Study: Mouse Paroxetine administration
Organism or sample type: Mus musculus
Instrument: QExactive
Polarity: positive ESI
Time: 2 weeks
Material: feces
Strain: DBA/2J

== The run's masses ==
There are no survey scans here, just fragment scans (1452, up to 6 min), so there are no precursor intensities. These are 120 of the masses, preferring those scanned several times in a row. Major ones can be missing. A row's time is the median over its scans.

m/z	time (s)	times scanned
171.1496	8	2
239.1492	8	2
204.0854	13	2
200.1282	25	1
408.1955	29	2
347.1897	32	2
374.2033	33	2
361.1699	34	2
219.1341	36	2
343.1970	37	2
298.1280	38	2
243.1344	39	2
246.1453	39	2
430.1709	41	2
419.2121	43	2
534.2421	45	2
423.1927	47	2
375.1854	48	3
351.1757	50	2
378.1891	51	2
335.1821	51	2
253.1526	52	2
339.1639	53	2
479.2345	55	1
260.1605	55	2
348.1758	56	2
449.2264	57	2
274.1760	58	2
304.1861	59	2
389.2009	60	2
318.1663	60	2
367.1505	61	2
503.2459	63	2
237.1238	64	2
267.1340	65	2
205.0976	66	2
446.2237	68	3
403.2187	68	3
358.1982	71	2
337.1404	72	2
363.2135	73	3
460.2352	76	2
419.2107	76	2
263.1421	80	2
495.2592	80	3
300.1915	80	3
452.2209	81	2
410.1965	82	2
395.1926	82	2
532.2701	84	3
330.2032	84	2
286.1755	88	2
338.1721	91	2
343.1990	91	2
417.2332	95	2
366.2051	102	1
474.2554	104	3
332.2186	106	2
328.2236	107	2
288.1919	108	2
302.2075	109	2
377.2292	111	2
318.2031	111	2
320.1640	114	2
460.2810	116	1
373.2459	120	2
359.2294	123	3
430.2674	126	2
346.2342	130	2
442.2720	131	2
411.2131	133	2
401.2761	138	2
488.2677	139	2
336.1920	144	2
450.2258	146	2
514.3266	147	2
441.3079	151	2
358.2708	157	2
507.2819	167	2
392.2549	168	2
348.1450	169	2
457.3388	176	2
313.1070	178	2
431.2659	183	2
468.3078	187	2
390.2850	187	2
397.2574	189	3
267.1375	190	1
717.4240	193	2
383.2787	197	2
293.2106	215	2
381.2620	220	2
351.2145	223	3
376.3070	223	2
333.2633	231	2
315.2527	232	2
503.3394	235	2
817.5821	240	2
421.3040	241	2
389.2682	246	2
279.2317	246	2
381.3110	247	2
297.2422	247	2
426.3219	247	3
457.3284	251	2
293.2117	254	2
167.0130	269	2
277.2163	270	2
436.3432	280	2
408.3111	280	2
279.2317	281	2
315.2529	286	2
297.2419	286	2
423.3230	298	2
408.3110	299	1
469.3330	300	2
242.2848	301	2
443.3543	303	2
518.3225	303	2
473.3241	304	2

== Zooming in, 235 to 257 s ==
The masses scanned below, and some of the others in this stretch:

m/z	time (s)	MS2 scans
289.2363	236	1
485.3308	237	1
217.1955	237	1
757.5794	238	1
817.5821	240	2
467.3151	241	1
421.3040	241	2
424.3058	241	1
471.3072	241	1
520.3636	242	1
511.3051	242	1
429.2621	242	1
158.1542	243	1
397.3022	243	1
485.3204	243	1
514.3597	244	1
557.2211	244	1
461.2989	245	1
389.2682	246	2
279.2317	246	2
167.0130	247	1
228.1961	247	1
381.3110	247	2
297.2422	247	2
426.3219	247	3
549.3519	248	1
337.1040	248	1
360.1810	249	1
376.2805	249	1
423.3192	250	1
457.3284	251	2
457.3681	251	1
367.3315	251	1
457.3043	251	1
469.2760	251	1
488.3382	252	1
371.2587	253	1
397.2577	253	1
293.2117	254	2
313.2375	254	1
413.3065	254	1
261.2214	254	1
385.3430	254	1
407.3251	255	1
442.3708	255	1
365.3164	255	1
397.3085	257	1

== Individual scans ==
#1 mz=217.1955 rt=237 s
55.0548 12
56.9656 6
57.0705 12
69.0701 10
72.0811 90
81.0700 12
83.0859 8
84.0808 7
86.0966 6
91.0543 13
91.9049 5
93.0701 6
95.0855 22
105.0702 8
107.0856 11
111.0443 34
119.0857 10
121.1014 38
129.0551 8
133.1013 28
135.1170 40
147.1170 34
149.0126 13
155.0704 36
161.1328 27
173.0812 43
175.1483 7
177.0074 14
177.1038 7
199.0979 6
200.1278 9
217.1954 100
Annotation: Composition C16H25+; not identified further.
Peak assignments:
  55.0548 = C4H7+
  57.0705 = C4H9+
  69.0701 = C5H9+
  81.0700 = C6H9+
  83.0859 = C6H11+
  91.0543 = C7H7+
  93.0701 = C7H9+
  95.0855 = C7H11+
  105.0702 = C8H9+
  107.0856 = C8H11+
  119.0857 = C9H11+ (C7H14 lost)
  121.1014 = C9H13+ (C7H12 lost)
  133.1013 = C10H13+ (C6H12 lost)
  135.1170 = C10H15+ (C6H10 lost)
  147.1170 = C11H15+ (C5H10 lost)
  161.1328 = C12H17+ (C4H8 lost)
  175.1483 = C13H19+ (C3H6 lost)
  217.1954 = C16H25+ precursor

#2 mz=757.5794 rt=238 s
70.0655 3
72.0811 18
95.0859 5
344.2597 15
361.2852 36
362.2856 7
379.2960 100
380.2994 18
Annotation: Ion formula probably C44H77N4O6+.
Peak assignments:
  72.0811 = C4H10N+
  95.0859 = C7H11+
  344.2597 = C22H34NO2+
  361.2852 = C22H37N2O2+
  379.2960 = C22H39N2O3+

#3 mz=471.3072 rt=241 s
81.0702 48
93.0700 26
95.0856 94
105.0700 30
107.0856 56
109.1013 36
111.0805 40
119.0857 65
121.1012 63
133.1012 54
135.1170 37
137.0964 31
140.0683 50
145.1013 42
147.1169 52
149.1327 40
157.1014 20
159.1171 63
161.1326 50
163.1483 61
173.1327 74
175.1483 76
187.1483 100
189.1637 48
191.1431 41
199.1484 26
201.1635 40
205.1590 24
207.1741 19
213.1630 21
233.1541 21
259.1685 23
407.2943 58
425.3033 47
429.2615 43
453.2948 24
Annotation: Ion C29H43O5+, likely [M+H]+ of C29H42O5; structure open.
Peak assignments:
  81.0702 = C6H9+
  93.0700 = C7H9+
  95.0856 = C7H11+
  105.0700 = C8H9+
  107.0856 = C8H11+
  109.1013 = C8H13+
  111.0805 = C7H11O+
  119.0857 = C9H11+
  121.1012 = C9H13+
  133.1012 = C10H13+
  135.1170 = C10H15+
  137.0964 = C9H13O+
  145.1013 = C11H13+
  147.1169 = C11H15+
  149.1327 = C11H17+
  157.1014 = C12H13+
  159.1171 = C12H15+
  161.1326 = C12H17+
  163.1483 = C12H19+
  173.1327 = C13H17+
  175.1483 = C13H19+
  187.1483 = C14H19+
  189.1637 = C14H21+
  191.1431 = C13H19O+
  199.1484 = C15H19+
  201.1635 = C15H21+
  205.1590 = C14H21O+
  207.1741 = C14H23O+
  213.1630 = C16H21+
  233.1541 = C15H21O2+
  259.1685 = C17H23O2+
  407.2943 = C28H39O2+ (CH2O2 + H2O lost)
  425.3033 = C28H41O3+ (CH2O2 lost)

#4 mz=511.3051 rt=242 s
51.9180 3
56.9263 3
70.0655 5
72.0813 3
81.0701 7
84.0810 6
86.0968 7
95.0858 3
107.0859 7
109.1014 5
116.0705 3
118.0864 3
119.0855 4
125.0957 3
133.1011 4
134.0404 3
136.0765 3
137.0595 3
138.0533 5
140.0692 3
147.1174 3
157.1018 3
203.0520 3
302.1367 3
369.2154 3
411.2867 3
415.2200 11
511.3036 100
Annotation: Small ions: 157.1018 C12H13+, 147.1174 C11H15+, 136.0765 C8H10NO+, 133.1011 C10H13+, 119.0855 C9H11+, 118.0864 C5H12NO2+, 116.0705 C5H10NO2+, 109.1014 C8H13+, 107.0859 C8H11+, 95.0858 C7H11+, 86.0968 C5H12N+, 84.0810 C5H10N+, 81.0701 C6H9+, 72.0813 C4H10N+, 70.0655 C4H8N+. Possible markers: 136.0765 (tyrosine immonium), 86.0968 (leucine or isoleucine immonium), 84.0810 (lysine or pipecolate immonium).

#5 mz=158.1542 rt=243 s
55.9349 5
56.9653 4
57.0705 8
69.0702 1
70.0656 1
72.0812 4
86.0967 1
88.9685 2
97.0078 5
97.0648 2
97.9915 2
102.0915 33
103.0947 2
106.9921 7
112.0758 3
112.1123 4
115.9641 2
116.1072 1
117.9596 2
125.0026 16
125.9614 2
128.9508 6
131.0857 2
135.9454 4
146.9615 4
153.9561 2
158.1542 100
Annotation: Ion C9H20NO+, likely [M+H]+ of C9H19NO; structure open.

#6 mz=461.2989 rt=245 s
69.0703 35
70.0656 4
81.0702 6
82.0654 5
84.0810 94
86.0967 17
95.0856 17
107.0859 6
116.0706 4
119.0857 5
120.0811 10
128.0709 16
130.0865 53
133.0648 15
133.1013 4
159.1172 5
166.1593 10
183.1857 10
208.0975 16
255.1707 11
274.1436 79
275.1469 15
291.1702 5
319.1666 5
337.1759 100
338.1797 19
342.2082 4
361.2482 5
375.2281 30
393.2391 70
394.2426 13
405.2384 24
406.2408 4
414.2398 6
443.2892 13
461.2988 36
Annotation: Ion C26H41N2O5+, likely [M+H]+ of C26H40N2O5; structure open.
Peak assignments:
  69.0703 = C5H9+
  70.0656 = C4H8N+
  81.0702 = C6H9+
  82.0654 = C5H8N+
  84.0810 = C5H10N+
  86.0967 = C5H12N+
  95.0856 = C7H11+
  107.0859 = C8H11+
  116.0706 = C5H10NO2+
  119.0857 = C9H11+
  128.0709 = C6H10NO2+
  130.0865 = C6H12NO2+
  133.0648 = C9H9O+
  133.1013 = C10H13+
  159.1172 = C12H15+
  166.1593 = C11H20N+
  183.1857 = C11H23N2+
  208.0975 = C11H14NO3+
  255.1707 = C13H23N2O3+
  274.1436 = C16H20NO3+
  291.1702 = C16H23N2O3+
  319.1666 = C17H23N2O4+
  337.1759 = C17H25N2O5+
  342.2082 = C21H28NO3+
  361.2482 = C21H33N2O3+
  375.2281 = C21H31N2O4+ (C5H10O lost)
  393.2391 = C21H33N2O5+ (C5H8 lost)
  405.2384 = C22H33N2O5+ (C4H8 lost)
  443.2892 = C26H39N2O4+ (H2O lost)
  461.2988 = C26H41N2O5+ precursor

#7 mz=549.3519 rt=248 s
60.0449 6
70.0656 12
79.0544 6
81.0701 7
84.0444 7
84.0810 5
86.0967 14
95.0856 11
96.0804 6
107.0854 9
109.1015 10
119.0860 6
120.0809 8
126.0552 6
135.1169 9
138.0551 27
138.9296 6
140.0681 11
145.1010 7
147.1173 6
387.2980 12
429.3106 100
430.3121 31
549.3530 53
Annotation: Mass differences fit C6H10O5 to 387.2980. Small ions: 147.1173 C11H15+, 145.1010 C11H13+, 135.1169 C10H15+, 119.0860 C9H11+, 109.1015 C8H13+, 107.0854 C8H11+, 96.0804 C6H10N+, 95.0856 C7H11+, 86.0967 C5H12N+, 84.0810 C5H10N+, 84.0444 C4H6NO+, 81.0701 C6H9+, 79.0544 C6H7+, 70.0656 C4H8N+, 60.0449 C2H6NO+.

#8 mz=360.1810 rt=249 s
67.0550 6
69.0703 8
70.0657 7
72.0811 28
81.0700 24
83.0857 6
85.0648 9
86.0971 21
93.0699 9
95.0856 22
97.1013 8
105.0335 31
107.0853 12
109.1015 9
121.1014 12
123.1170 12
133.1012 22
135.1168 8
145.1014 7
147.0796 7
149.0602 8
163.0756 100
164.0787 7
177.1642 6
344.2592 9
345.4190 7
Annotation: Ion formula probably C20H26NO5+.
Peak assignments:
  67.0550 = C5H7+
  69.0703 = C5H9+
  70.0657 = C4H8N+
  72.0811 = C4H10N+
  81.0700 = C6H9+
  83.0857 = C6H11+
  85.0648 = C5H9O+
  86.0971 = C5H12N+
  93.0699 = C7H9+
  95.0856 = C7H11+
  97.1013 = C7H13+
  105.0335 = C7H5O+
  107.0853 = C8H11+
  109.1015 = C8H13+
  121.1014 = C9H13+
  123.1170 = C9H15+
  133.1012 = C10H13+
  135.1168 = C10H15+
  145.1014 = C11H13+
  149.0602 = C9H9O2+
  163.0756 = C10H11O2+
  177.1642 = C13H21+
Possible structures for C20H22O5 [M+NH4]+ (probability):
  Di(propylene glycol) dibenzoate, CC(COCC(C)OC(=O)c1ccccc1)OC(=O)c1ccccc1 (0.06)
  2-(2-benzoyloxypropoxy)propyl benzoate, CC(COC(=O)c1ccccc1)OCC(C)OC(=O)c1ccccc1 (0.04)
  not listed (0.90)

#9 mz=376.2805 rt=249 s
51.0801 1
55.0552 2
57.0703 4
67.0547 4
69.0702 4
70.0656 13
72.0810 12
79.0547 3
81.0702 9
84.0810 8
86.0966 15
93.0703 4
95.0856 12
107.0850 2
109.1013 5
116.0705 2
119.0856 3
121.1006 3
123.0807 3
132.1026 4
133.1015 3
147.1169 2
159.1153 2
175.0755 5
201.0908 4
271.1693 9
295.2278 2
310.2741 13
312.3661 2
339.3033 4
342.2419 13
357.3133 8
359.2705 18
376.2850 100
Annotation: Small ions: 147.1169 C11H15+, 133.1015 C10H13+, 132.1026 C6H14NO2+, 121.1006 C9H13+, 119.0856 C9H11+, 116.0705 C5H10NO2+, 109.1013 C8H13+, 107.0850 C8H11+, 95.0856 C7H11+, 93.0703 C7H9+, 86.0966 C5H12N+, 84.0810 C5H10N+, 81.0702 C6H9+, 79.0547 C6H7+, 72.0810 C4H10N+, 70.0656 C4H8N+, 69.0702 C5H9+, 67.0547 C5H7+, 57.0703 C4H9+, 55.0552 C4H7+. Possible markers: 86.0966 (leucine or isoleucine immonium), 84.0810 (lysine or pipecolate immonium), 70.0656 (proline immonium).

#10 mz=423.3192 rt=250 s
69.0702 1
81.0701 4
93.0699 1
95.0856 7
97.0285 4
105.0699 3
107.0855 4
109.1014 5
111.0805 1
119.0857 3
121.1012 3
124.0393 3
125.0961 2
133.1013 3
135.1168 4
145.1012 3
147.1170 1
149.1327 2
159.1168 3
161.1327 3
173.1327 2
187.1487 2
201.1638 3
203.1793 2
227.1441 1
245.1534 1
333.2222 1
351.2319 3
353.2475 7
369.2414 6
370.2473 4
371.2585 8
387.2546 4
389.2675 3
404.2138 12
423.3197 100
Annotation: Ion C22H44N2NaO4+, likely [M+Na]+ of C22H44N2O4; structure open. Another ion of the same compound would help confirm this.
Peak assignments:
  69.0702 = C5H9+
  81.0701 = C6H9+
  93.0699 = C7H9+
  95.0856 = C7H11+
  97.0285 = C5H5O2+
  105.0699 = C8H9+
  107.0855 = C8H11+
  109.1014 = C8H13+
  111.0805 = C7H11O+
  119.0857 = C9H11+
  121.1012 = C9H13+
  124.0393 = C6H6NO2+
  125.0961 = C8H13O+
  133.1013 = C10H13+
  135.1168 = C10H15+
  145.1012 = C11H13+
  147.1170 = C11H15+
  149.1327 = C11H17+
  159.1168 = C12H15+
  161.1327 = C12H17+
  173.1327 = C13H17+
  187.1487 = C14H19+
  201.1638 = C15H21+
  203.1793 = C15H23+
  227.1441 = C16H19O+
  423.3197 = C22H44N2NaO4+ precursor

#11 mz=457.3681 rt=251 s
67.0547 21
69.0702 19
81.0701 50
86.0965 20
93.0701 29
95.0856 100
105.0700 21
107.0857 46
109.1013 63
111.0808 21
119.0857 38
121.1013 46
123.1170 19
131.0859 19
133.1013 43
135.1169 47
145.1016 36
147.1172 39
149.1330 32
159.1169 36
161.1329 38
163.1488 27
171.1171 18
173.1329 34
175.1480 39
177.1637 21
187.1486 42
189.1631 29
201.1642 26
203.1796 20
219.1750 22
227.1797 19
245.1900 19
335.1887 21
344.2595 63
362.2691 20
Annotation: Small ions: 173.1329 C13H17+, 171.1171 C13H15+, 163.1488 C12H19+, 161.1329 C12H17+, 159.1169 C12H15+, 149.1330 C11H17+, 147.1172 C11H15+, 145.1016 C11H13+, 135.1169 C10H15+, 133.1013 C10H13+, 131.0859 C10H11+, 123.1170 C9H15+, 121.1013 C9H13+, 119.0857 C9H11+, 111.0808 C7H11O+, 109.1013 C8H13+, 107.0857 C8H11+, 105.0700 C8H9+, 95.0856 C7H11+, 93.0701 C7H9+, 86.0965 C5H12N+, 81.0701 C6H9+, 69.0702 C5H9+, 67.0547 C5H7+. Possible markers: 86.0965 (leucine or isoleucine immonium).

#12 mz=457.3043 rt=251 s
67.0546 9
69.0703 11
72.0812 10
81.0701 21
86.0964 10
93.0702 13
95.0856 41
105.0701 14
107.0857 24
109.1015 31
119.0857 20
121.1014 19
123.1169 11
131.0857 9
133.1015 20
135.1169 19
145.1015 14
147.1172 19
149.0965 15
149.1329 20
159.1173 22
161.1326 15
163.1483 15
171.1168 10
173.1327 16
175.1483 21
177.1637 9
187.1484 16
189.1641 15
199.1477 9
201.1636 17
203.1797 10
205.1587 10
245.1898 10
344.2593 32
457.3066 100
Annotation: Small ions: 173.1327 C13H17+, 171.1168 C13H15+, 163.1483 C12H19+, 161.1326 C12H17+, 159.1173 C12H15+, 149.1329 C11H17+, 149.0965 C10H13O+, 147.1172 C11H15+, 145.1015 C11H13+, 135.1169 C10H15+, 133.1015 C10H13+, 131.0857 C10H11+, 123.1169 C9H15+, 121.1014 C9H13+, 119.0857 C9H11+, 109.1015 C8H13+, 107.0857 C8H11+, 105.0701 C8H9+, 95.0856 C7H11+, 93.0702 C7H9+, 86.0964 C5H12N+, 81.0701 C6H9+, 72.0812 C4H10N+, 69.0703 C5H9+, 67.0546 C5H7+. Possible markers: 86.0964 (leucine or isoleucine immonium).

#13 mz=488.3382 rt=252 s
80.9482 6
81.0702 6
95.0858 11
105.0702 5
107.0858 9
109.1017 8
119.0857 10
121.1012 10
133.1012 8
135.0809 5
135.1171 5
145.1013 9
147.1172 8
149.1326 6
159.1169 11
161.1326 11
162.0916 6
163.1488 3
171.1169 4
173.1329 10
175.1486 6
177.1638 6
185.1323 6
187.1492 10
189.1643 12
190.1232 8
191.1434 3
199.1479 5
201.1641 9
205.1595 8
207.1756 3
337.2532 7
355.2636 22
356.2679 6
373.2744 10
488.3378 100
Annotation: Ion formula probably C29H46NO5+. Another ion of the same compound would help confirm this.
Peak assignments:
  81.0702 = C6H9+
  95.0858 = C7H11+
  105.0702 = C8H9+
  107.0858 = C8H11+
  109.1017 = C8H13+
  119.0857 = C9H11+
  121.1012 = C9H13+
  133.1012 = C10H13+
  135.0809 = C9H11O+
  135.1171 = C10H15+
  145.1013 = C11H13+
  147.1172 = C11H15+
  149.1326 = C11H17+
  159.1169 = C12H15+
  161.1326 = C12H17+
  162.0916 = C10H12NO+
  163.1488 = C12H19+
  171.1169 = C13H15+
  173.1329 = C13H17+
  175.1486 = C13H19+
  177.1638 = C13H21+
  185.1323 = C14H17+
  187.1492 = C14H19+
  189.1643 = C14H21+
  190.1232 = C12H16NO+
  191.1434 = C13H19O+
  199.1479 = C15H19+
  201.1641 = C15H21+
  205.1595 = C14H21O+
  207.1756 = C14H23O+
  337.2532 = C24H33O+
  355.2636 = C24H35O2+
  373.2744 = C24H37O3+
  488.3378 = C29H46NO5+ precursor

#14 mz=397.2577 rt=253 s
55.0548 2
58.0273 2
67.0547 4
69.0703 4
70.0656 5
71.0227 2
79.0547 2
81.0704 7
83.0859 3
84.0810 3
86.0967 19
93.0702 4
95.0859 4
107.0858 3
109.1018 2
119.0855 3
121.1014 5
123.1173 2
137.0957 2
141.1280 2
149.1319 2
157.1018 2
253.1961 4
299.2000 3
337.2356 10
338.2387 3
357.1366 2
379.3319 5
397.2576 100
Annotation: Mass differences fit C2H4O2 to 337.2356. Small ions: 157.1018 C12H13+, 149.1319 C11H17+, 141.1280 C9H17O+, 123.1173 C9H15+, 121.1014 C9H13+, 119.0855 C9H11+, 109.1018 C8H13+, 107.0858 C8H11+, 95.0859 C7H11+, 93.0702 C7H9+, 86.0967 C5H12N+, 84.0810 C5H10N+, 83.0859 C6H11+, 81.0704 C6H9+, 79.0547 C6H7+, 70.0656 C4H8N+, 69.0703 C5H9+, 67.0547 C5H7+, 55.0548 C4H7+. Possible markers: 86.0967 (leucine or isoleucine immonium), 70.0656 (proline immonium).

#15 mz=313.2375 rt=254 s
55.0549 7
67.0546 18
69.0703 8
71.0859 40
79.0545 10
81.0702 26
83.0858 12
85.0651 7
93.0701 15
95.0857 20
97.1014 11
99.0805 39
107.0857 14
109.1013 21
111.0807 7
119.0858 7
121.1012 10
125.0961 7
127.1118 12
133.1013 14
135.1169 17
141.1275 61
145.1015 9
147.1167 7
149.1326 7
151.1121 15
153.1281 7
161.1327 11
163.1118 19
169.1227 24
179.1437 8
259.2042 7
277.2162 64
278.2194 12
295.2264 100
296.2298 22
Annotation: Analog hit: FA 18:2;O | [M+H]+ | delta +15.9949 | +O. 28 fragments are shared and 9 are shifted. Ion C18H33O4+, neutral C18H32O4. Most simply an extra oxygen (hydroxylated or oxidized form), position undetermined. The link is tentative.
Peak assignments:
  55.0549 = C4H7+
  67.0546 = C5H7+
  69.0703 = C5H9+
  71.0859 = C5H11+
  79.0545 = C6H7+
  81.0702 = C6H9+
  83.0858 = C6H11+
  85.0651 = C5H9O+
  93.0701 = C7H9+
  95.0857 = C7H11+
  97.1014 = C7H13+
  99.0805 = C6H11O+
  107.0857 = C8H11+
  109.1013 = C8H13+
  111.0807 = C7H11O+
  119.0858 = C9H11+
  121.1012 = C9H13+
  125.0961 = C8H13O+
  127.1118 = C8H15O+
  133.1013 = C10H13+
  135.1169 = C10H15+
  145.1015 = C11H13+
  147.1167 = C11H15+
  149.1326 = C11H17+
  151.1121 = C10H15O+
  153.1281 = C10H17O+
  161.1327 = C12H17+
  163.1118 = C11H15O+
  169.1227 = C10H17O2+
  179.1437 = C12H19O+
  277.2162 = C18H29O2+ (2 H2O lost)
  295.2264 = C18H31O3+ (H2O lost)

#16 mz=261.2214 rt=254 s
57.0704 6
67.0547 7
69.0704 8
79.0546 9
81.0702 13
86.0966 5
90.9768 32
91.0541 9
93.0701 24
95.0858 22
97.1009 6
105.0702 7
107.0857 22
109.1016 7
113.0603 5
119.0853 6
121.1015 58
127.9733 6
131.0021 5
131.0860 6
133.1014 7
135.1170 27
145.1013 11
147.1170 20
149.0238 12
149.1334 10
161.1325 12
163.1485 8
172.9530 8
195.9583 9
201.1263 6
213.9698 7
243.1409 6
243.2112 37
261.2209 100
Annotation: Composition C18H29O+; not identified further.
Peak assignments:
  57.0704 = C4H9+
  67.0547 = C5H7+
  69.0704 = C5H9+
  79.0546 = C6H7+
  81.0702 = C6H9+
  91.0541 = C7H7+
  93.0701 = C7H9+
  95.0858 = C7H11+
  97.1009 = C7H13+
  105.0702 = C8H9+
  107.0857 = C8H11+
  109.1016 = C8H13+
  119.0853 = C9H11+
  121.1015 = C9H13+
  131.0860 = C10H11+
  133.1014 = C10H13+
  135.1170 = C10H15+
  145.1013 = C11H13+
  147.1170 = C11H15+
  149.1334 = C11H17+
  161.1325 = C12H17+
  163.1485 = C12H19+ (C6H10O lost)
  243.2112 = C18H27+ (H2O lost)
  261.2209 = C18H29O+ precursor

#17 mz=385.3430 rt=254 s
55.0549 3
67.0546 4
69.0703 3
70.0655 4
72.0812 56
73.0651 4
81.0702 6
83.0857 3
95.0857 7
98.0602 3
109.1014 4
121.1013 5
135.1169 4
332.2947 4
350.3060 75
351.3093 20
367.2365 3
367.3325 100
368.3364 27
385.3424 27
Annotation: Ion C22H45N2O3+, likely [M+H]+ of C22H44N2O3; structure open.
Peak assignments:
  70.0655 = C4H8N+
  72.0812 = C4H10N+
  73.0651 = C4H9O+
  81.0702 = C6H9+
  95.0857 = C7H11+
  121.1013 = C9H13+
  135.1169 = C10H15+
  332.2947 = C22H38NO+ (2 H2O + NH3 lost)
  350.3060 = C22H40NO2+ (H2O + NH3 lost)
  367.3325 = C22H43N2O2+ (H2O lost)
  385.3424 = C22H45N2O3+ precursor

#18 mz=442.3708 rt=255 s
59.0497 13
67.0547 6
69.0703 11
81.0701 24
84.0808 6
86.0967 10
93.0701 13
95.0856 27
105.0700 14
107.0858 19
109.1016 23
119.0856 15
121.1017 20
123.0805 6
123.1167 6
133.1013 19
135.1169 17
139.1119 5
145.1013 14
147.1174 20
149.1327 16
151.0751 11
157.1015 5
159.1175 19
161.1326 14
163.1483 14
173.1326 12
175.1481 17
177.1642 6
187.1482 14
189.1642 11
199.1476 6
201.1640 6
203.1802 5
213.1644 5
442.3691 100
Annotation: Small ions: 173.1326 C13H17+, 163.1483 C12H19+, 161.1326 C12H17+, 159.1175 C12H15+, 157.1015 C12H13+, 149.1327 C11H17+, 147.1174 C11H15+, 145.1013 C11H13+, 135.1169 C10H15+, 133.1013 C10H13+, 123.1167 C9H15+, 121.1017 C9H13+, 119.0856 C9H11+, 109.1016 C8H13+, 107.0858 C8H11+, 105.0700 C8H9+, 95.0856 C7H11+, 93.0701 C7H9+, 86.0967 C5H12N+, 84.0808 C5H10N+, 81.0701 C6H9+, 69.0703 C5H9+, 67.0547 C5H7+, 59.0497 C3H7O+. Possible markers: 86.0967 (leucine or isoleucine immonium), 84.0808 (lysine or pipecolate immonium). Formula candidates: C29H48NO2+ 0.44.

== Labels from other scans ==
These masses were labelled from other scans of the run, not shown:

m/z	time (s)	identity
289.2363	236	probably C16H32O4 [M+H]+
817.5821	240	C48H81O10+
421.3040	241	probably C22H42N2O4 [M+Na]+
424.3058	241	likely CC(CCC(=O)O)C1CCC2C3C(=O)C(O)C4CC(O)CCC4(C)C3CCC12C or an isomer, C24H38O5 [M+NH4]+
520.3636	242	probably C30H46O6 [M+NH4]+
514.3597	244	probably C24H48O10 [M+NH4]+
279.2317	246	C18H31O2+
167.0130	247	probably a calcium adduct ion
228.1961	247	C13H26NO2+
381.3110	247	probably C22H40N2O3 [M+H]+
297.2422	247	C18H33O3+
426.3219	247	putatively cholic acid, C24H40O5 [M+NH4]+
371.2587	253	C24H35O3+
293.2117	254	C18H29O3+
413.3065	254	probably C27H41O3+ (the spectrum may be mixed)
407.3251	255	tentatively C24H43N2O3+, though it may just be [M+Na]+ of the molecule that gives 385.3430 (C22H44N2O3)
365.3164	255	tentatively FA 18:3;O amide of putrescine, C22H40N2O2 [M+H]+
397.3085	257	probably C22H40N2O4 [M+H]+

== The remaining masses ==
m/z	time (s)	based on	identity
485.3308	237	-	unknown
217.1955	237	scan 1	C16H25+
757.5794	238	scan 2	tentatively C44H77N4O6+
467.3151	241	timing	probably [M+H-2H2O]+ of the molecule that gives 520.3636 (C30H46O6)
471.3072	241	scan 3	probably C29H42O5 [M+H]+
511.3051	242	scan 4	unknown
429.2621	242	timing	probably [M+Na]+ of the molecule that gives 424.3058 (C24H38O5)
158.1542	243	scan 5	probably C9H19NO [M+H]+
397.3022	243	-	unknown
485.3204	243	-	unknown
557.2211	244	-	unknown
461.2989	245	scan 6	probably C26H40N2O5 [M+H]+
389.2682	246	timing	probably [M+H-H2O]+ of the molecule that gives 424.3058 (C24H38O5)
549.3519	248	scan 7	unknown
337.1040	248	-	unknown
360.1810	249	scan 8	tentatively C20H26NO5+
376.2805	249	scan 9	unknown
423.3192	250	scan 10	probably C22H44N2O4 [M+Na]+
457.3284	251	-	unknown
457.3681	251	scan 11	unknown
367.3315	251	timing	probably [M+H-H2O]+ of the molecule that gives 385.3430 (C22H44N2O3)
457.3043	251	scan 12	unknown
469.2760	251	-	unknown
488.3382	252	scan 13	tentatively C29H46NO5+
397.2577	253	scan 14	unknown
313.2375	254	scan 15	probably C18H32O4 [M+H]+
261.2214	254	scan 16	C18H29O+
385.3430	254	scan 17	probably C22H44N2O3 [M+H]+
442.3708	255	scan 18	unknown

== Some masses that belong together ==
- At 241 s, 3 masses probably come from one molecule, likely CC(CCC(=O)O)C1CCC2C3C(=O)C(O)C4CC(O)CCC4(C)C3CCC12C or an isomer (C24H38O5): 424.3058 [M+NH4]+, 429.2621 [M+Na]+ and 389.2682 [M+H-H2O]+.
- At 242 s, 2 masses probably come from one molecule, C30H46O6: 520.3636 [M+NH4]+ and 467.3151 [M+H-2H2O]+.
- At 254 s, 2 masses probably come from one molecule, C22H44N2O3: 385.3430 [M+H]+ and 367.3315 [M+H-H2O]+.